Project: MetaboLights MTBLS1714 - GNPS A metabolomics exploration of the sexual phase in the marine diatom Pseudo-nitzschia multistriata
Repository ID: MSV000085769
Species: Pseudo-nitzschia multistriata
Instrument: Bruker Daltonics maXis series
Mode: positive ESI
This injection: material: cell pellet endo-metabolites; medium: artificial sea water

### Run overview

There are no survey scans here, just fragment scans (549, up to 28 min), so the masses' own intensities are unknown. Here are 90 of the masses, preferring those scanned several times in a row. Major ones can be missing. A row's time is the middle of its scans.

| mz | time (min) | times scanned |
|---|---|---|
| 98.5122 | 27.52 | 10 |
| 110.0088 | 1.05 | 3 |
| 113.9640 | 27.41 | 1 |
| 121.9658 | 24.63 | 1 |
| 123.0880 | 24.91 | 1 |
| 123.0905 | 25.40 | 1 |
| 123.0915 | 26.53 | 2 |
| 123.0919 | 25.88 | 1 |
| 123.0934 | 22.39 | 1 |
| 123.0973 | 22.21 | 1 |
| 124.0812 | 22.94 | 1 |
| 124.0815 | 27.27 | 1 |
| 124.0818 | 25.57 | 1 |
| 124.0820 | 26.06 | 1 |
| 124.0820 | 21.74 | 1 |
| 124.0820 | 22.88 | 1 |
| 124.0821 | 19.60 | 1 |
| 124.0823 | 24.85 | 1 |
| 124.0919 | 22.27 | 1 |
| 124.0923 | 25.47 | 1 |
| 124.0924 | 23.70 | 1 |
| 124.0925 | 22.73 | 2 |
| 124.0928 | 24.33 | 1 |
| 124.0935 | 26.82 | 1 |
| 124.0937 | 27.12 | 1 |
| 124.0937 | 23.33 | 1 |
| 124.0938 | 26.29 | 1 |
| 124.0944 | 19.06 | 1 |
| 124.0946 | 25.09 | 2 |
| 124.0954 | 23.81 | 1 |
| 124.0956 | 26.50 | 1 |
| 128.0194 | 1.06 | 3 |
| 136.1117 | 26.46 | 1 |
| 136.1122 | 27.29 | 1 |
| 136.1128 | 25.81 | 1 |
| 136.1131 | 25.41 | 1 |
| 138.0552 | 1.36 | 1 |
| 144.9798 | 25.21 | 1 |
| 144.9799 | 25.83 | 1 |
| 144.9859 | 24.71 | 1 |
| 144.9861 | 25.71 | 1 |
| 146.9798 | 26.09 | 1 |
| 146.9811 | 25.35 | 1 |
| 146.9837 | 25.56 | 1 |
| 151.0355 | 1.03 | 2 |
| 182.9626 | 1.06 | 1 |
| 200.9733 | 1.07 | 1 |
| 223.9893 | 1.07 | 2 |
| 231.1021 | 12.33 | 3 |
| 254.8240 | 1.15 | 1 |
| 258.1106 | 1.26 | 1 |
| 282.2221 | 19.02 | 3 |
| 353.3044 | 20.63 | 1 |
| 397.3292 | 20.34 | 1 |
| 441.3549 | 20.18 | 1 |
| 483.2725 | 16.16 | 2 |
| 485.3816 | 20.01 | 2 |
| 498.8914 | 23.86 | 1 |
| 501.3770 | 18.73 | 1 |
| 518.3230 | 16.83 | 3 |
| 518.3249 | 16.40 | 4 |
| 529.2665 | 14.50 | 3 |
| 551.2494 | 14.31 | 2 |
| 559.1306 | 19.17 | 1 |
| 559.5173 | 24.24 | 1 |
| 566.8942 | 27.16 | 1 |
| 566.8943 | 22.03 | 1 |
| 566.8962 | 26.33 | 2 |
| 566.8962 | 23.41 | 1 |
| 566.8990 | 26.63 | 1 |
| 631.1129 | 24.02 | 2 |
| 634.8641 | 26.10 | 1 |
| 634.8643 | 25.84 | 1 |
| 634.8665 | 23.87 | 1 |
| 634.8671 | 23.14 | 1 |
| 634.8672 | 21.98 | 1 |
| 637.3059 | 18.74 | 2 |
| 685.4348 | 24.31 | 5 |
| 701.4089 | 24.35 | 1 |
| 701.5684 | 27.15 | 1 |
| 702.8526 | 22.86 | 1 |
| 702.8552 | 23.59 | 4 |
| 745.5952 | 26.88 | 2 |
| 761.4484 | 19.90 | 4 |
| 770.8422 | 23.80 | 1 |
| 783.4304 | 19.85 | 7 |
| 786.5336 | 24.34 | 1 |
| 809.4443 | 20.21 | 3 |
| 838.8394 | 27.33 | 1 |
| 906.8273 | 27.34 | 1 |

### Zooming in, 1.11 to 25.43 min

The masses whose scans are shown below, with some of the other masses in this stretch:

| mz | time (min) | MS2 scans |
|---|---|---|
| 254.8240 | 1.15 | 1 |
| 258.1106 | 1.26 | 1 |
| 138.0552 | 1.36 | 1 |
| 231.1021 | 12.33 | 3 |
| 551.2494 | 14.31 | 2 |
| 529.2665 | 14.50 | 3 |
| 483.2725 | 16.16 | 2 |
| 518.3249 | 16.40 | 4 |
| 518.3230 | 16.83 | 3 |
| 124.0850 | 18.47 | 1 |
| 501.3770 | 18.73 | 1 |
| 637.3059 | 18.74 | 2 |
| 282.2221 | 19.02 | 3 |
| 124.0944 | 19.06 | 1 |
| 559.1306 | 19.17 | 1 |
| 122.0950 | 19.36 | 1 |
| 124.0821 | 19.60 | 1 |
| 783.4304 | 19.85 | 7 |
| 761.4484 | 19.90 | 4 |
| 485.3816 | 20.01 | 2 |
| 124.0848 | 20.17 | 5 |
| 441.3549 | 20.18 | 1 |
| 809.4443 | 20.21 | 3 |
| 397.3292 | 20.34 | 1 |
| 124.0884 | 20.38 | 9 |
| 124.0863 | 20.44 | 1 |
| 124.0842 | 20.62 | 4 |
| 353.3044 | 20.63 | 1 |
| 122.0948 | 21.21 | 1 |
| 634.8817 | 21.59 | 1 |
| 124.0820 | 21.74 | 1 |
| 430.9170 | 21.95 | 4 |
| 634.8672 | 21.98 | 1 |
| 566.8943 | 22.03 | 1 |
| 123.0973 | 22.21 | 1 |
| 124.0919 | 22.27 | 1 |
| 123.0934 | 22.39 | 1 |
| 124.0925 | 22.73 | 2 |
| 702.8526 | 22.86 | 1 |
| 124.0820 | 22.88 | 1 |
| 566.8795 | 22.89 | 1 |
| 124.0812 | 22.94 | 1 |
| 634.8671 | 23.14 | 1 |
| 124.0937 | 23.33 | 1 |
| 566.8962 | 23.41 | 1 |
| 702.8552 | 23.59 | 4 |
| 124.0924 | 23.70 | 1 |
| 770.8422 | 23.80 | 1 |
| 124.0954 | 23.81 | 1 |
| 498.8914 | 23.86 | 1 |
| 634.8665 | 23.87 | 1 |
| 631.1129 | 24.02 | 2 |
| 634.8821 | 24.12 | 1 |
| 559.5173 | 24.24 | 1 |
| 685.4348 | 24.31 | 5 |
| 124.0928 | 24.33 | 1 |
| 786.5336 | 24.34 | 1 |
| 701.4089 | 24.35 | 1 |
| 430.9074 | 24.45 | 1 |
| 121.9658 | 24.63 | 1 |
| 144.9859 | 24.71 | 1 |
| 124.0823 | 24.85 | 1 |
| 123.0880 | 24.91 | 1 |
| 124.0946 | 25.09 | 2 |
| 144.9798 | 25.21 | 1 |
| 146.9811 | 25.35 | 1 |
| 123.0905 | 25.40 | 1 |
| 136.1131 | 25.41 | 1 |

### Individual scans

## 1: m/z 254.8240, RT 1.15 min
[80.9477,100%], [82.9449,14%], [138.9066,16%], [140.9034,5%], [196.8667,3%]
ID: Likely inorganic or metal-containing ion.

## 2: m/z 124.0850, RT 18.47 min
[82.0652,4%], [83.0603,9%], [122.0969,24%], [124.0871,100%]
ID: Tentative composition C6H10N3+.

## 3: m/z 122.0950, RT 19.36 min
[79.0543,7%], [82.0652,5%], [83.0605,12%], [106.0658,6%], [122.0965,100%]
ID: C8H12N+; most likely C8H11N as [M+H]+. No structure assigned.
Fragment ions: 79.0543 C6H7+ (C2H5N lost); 82.0652 C5H8N+ (C3H4 lost); 106.0658 C7H8N+ (CH4 lost); 122.0965 precursor

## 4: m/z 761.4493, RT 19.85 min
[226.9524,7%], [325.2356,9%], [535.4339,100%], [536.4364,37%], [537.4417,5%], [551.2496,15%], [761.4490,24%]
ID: Tentatively the lipid SQDG 28:0 (C37H70O12S, [M+Na]+).
Fragment ions: 325.2356 C17H34NaO4+; 551.2496 C23H44NaO11S+; 761.4490 precursor

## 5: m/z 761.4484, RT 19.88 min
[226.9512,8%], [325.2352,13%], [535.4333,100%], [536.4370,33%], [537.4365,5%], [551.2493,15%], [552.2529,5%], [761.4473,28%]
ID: Tentatively the lipid SQDG 28:0 (C37H70O12S, [M+Na]+). A better scan would help confirm this.
Fragment ions: 325.2352 C17H34NaO4+; 551.2493 C23H44NaO11S+; 761.4473 precursor

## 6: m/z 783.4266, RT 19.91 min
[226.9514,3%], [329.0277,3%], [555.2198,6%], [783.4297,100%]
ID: Elutes with scan 4, and together they fit one molecule, C37H70O12S, as [M+Na]+ there and [M+2Na-H]+ here. Going by this scan only: Tentative composition C42H64NaO12+. A better scan would help confirm this.
Fragment ions: 329.0277 C14H10NaO8+; 555.2198 C28H36NaO10+; 783.4297 precursor

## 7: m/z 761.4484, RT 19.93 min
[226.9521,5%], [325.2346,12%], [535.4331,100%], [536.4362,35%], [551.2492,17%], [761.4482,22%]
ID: Tentatively the lipid SQDG 28:0 (C37H70O12S, [M+Na]+). A better scan would help confirm this.
Fragment ions: 325.2346 C17H34NaO4+; 551.2492 C23H44NaO11S+; 761.4482 precursor

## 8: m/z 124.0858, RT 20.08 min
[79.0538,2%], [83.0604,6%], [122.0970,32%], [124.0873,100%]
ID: C6H10N3+; most likely C6H9N3 as [M+H]+. No structure assigned.

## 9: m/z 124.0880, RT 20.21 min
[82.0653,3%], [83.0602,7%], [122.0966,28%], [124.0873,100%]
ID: Tentative composition C6H10N3+.

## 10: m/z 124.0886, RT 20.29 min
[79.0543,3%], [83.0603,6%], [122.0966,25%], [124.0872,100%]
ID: C6H10N3+; most likely C6H9N3 as [M+H]+. No structure assigned.

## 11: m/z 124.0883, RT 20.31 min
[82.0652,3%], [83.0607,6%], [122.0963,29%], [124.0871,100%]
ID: Tentative composition C6H10N3+.

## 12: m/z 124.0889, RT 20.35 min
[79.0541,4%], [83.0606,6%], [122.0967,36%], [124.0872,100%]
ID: C6H10N3+; most likely C6H9N3 as [M+H]+. No structure assigned.

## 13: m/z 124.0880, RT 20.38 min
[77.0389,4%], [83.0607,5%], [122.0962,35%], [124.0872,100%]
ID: Tentative composition C6H10N3+.

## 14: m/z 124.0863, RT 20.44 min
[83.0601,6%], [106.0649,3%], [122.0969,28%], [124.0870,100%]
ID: Ion formula C6H10N3+; adduct and structure open. A better scan would help confirm this.

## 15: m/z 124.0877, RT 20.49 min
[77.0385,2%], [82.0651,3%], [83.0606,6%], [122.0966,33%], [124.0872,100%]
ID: Tentative composition C6H10N3+.

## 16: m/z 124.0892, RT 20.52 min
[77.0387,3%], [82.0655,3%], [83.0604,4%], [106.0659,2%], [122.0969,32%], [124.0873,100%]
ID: Small ions: 82.0655 C5H8N+. Formula: undetermined. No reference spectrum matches.

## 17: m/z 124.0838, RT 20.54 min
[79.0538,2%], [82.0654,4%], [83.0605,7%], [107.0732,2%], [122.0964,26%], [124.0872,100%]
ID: Formula: undetermined. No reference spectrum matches.

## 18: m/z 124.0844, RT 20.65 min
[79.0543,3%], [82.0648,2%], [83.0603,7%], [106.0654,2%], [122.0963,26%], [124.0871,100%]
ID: Formula: undetermined. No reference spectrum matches.

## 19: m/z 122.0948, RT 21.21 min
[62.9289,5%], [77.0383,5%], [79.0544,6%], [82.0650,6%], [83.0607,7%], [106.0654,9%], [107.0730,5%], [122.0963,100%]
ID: C8H12N+; most likely C8H11N as [M+H]+. No structure assigned.
Possible structures for C8H11N [M+H]+ (probability): 2,5-Xylidine, Cc1ccc(C)c(N)c1: 0.16; 2,3-Xylidine, Cc1cccc(N)c1C: 0.11; 2,4-Dimethylaniline, Cc1ccc(N)c(C)c1: 0.07; N,N-Dimethylaniline, CN(C)c1ccccc1: 0.07; 3,5-Xylidine, Cc1cc(C)cc(N)c1: 0.06; none of these: 0.53
Fragment ions: 77.0383 C6H5+ (C2H7N lost); 79.0544 C6H7+ (C2H5N lost); 82.0650 C5H8N+ (C3H4 lost); 106.0654 C7H8N+ (CH4 lost); 107.0730 C7H9N+•; 122.0963 precursor

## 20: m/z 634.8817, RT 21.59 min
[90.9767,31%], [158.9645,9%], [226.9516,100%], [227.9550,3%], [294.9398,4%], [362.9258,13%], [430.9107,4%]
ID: Likely inorganic or metal-containing ion.

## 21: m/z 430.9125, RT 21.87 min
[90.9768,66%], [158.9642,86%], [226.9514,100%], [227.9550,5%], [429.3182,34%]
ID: Likely salt cluster ion.

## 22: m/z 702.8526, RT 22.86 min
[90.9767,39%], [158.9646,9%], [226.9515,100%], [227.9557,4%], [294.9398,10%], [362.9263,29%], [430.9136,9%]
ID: Likely salt cluster ion: C7H14O21P2Na9+.

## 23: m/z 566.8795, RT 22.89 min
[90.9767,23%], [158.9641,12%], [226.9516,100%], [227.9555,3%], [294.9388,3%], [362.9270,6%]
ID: Likely inorganic or metal-containing ion.

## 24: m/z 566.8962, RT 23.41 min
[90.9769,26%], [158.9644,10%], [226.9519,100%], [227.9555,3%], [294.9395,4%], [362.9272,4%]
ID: Likely inorganic or metal-containing ion.

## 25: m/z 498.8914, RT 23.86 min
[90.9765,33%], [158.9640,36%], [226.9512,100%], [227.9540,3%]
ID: Likely inorganic or metal-containing ion.

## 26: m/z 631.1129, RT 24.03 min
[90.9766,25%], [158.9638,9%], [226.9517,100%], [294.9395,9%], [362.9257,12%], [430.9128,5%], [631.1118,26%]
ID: Likely inorganic or metal-containing ion.

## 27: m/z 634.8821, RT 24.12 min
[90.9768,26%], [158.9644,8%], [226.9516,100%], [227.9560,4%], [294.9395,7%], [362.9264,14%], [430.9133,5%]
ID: Likely inorganic or metal-containing ion.

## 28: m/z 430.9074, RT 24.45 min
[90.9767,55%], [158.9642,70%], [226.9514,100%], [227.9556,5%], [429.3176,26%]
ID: Likely inorganic or metal-containing ion.

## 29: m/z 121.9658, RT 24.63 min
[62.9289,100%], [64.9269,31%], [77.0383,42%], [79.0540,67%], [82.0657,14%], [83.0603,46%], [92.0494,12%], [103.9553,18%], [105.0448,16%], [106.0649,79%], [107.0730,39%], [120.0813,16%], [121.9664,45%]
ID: Likely inorganic or metal-containing ion.

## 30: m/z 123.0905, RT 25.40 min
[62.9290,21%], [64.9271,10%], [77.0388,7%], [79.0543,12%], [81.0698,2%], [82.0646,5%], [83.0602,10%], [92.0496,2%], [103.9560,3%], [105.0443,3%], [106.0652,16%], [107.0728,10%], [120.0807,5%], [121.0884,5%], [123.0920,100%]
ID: C7H11N2+; most likely C7H10N2 as [M+H]+. No structure assigned.
Possible structures for C7H10N2 [M+H]+ (probability): 2,6-diaminotoluene, Cc1c(N)cccc1N: 0.16; 2,3-Diaminotoluene, Cc1cccc(N)c1N: 0.13; 3,4-Diaminotoluene, Cc1ccc(N)c(N)c1: 0.08; 2,4-Diaminotoluene, Cc1ccc(N)cc1N: 0.05; none of these: 0.58
Fragment ions: 77.0388 C6H5+ (CH6N2 lost); 79.0543 C6H7+ (CH4N2 lost); 81.0698 C6H9+ (CH2N2 lost); 82.0646 C5H8N+ (C2H3N lost); 83.0602 C4H7N2+ (C3H4 lost); 92.0496 C6H6N+ (CH5N lost); 106.0652 C7H8N+ (NH3 lost); 107.0728 C7H9N+•

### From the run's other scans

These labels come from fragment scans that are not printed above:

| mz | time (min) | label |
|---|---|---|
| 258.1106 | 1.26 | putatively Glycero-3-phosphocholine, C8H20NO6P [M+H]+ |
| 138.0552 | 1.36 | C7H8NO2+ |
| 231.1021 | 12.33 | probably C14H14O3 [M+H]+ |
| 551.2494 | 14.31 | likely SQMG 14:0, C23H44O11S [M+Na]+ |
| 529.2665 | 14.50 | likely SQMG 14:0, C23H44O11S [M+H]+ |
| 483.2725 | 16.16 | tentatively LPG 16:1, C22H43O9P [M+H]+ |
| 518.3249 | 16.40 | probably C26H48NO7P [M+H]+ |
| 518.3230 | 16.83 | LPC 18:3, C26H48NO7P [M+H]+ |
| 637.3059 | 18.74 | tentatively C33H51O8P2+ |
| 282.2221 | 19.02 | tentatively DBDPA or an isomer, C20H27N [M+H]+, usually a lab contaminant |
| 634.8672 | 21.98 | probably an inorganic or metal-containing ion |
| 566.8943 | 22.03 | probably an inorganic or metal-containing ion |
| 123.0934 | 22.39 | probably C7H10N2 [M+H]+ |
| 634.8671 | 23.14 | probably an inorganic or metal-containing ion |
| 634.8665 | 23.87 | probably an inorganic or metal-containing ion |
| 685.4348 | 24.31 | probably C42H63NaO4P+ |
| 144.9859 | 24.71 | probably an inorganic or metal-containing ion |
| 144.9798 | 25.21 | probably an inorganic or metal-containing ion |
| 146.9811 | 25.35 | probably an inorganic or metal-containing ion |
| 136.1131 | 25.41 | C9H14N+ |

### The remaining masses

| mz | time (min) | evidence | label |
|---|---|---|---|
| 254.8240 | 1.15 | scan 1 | probably an inorganic or metal-containing ion |
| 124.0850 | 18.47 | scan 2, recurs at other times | tentatively C6H10N3+ (perhaps background, or a peak's tail) |
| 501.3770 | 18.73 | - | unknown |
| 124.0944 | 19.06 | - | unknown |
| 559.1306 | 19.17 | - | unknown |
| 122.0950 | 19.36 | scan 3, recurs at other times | probably C8H11N [M+H]+ (perhaps background, or a peak's tail) |
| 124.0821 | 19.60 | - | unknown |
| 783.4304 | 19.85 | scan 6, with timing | tentatively C42H64NaO12+, though it may just be [M+2Na-H]+ of the molecule that gives 761.4484 (tentatively SQDG 28:0) |
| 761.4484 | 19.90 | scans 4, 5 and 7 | tentatively SQDG 28:0, C37H70O12S [M+Na]+ |
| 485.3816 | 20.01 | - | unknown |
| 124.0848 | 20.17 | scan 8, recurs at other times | probably C6H9N3 [M+H]+ (perhaps background, or a peak's tail) |
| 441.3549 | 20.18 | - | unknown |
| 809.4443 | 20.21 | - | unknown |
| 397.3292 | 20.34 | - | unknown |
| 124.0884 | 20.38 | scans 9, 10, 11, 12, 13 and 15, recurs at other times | probably C6H9N3 [M+H]+ (perhaps background, or a peak's tail) |
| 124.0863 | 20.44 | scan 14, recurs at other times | probably C6H10N3+ (perhaps background, or a peak's tail) |
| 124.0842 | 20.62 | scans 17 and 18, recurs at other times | unknown (perhaps background, or a peak's tail) |
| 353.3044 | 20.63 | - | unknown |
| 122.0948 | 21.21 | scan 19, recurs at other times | probably C8H11N [M+H]+ (perhaps background, or a peak's tail) |
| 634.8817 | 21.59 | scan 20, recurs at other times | probably an inorganic or metal-containing ion (perhaps background, or a peak's tail) |
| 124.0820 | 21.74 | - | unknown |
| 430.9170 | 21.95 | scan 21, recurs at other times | probably a salt cluster ion (perhaps background, or a peak's tail) |
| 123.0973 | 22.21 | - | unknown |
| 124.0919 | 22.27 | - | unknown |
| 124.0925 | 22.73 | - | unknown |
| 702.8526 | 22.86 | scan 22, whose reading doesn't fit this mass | unknown |
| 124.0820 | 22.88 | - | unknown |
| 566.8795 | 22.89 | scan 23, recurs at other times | probably an inorganic or metal-containing ion (perhaps background, or a peak's tail) |
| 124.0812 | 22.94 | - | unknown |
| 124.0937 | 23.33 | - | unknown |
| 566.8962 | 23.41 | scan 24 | probably an inorganic or metal-containing ion |
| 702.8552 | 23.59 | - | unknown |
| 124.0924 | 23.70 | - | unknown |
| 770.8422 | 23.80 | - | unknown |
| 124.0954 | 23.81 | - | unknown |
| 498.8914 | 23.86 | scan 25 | probably an inorganic or metal-containing ion |
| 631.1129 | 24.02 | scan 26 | probably an inorganic or metal-containing ion |
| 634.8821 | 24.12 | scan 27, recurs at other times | probably an inorganic or metal-containing ion (perhaps background, or a peak's tail) |
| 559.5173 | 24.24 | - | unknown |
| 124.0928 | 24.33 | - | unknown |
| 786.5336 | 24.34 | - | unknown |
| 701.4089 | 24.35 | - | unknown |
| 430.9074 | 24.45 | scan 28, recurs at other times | probably an inorganic or metal-containing ion (perhaps background, or a peak's tail) |
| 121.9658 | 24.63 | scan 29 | probably an inorganic or metal-containing ion |
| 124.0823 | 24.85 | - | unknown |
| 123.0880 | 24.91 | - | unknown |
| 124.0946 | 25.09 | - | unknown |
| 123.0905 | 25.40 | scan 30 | probably C7H10N2 [M+H]+ |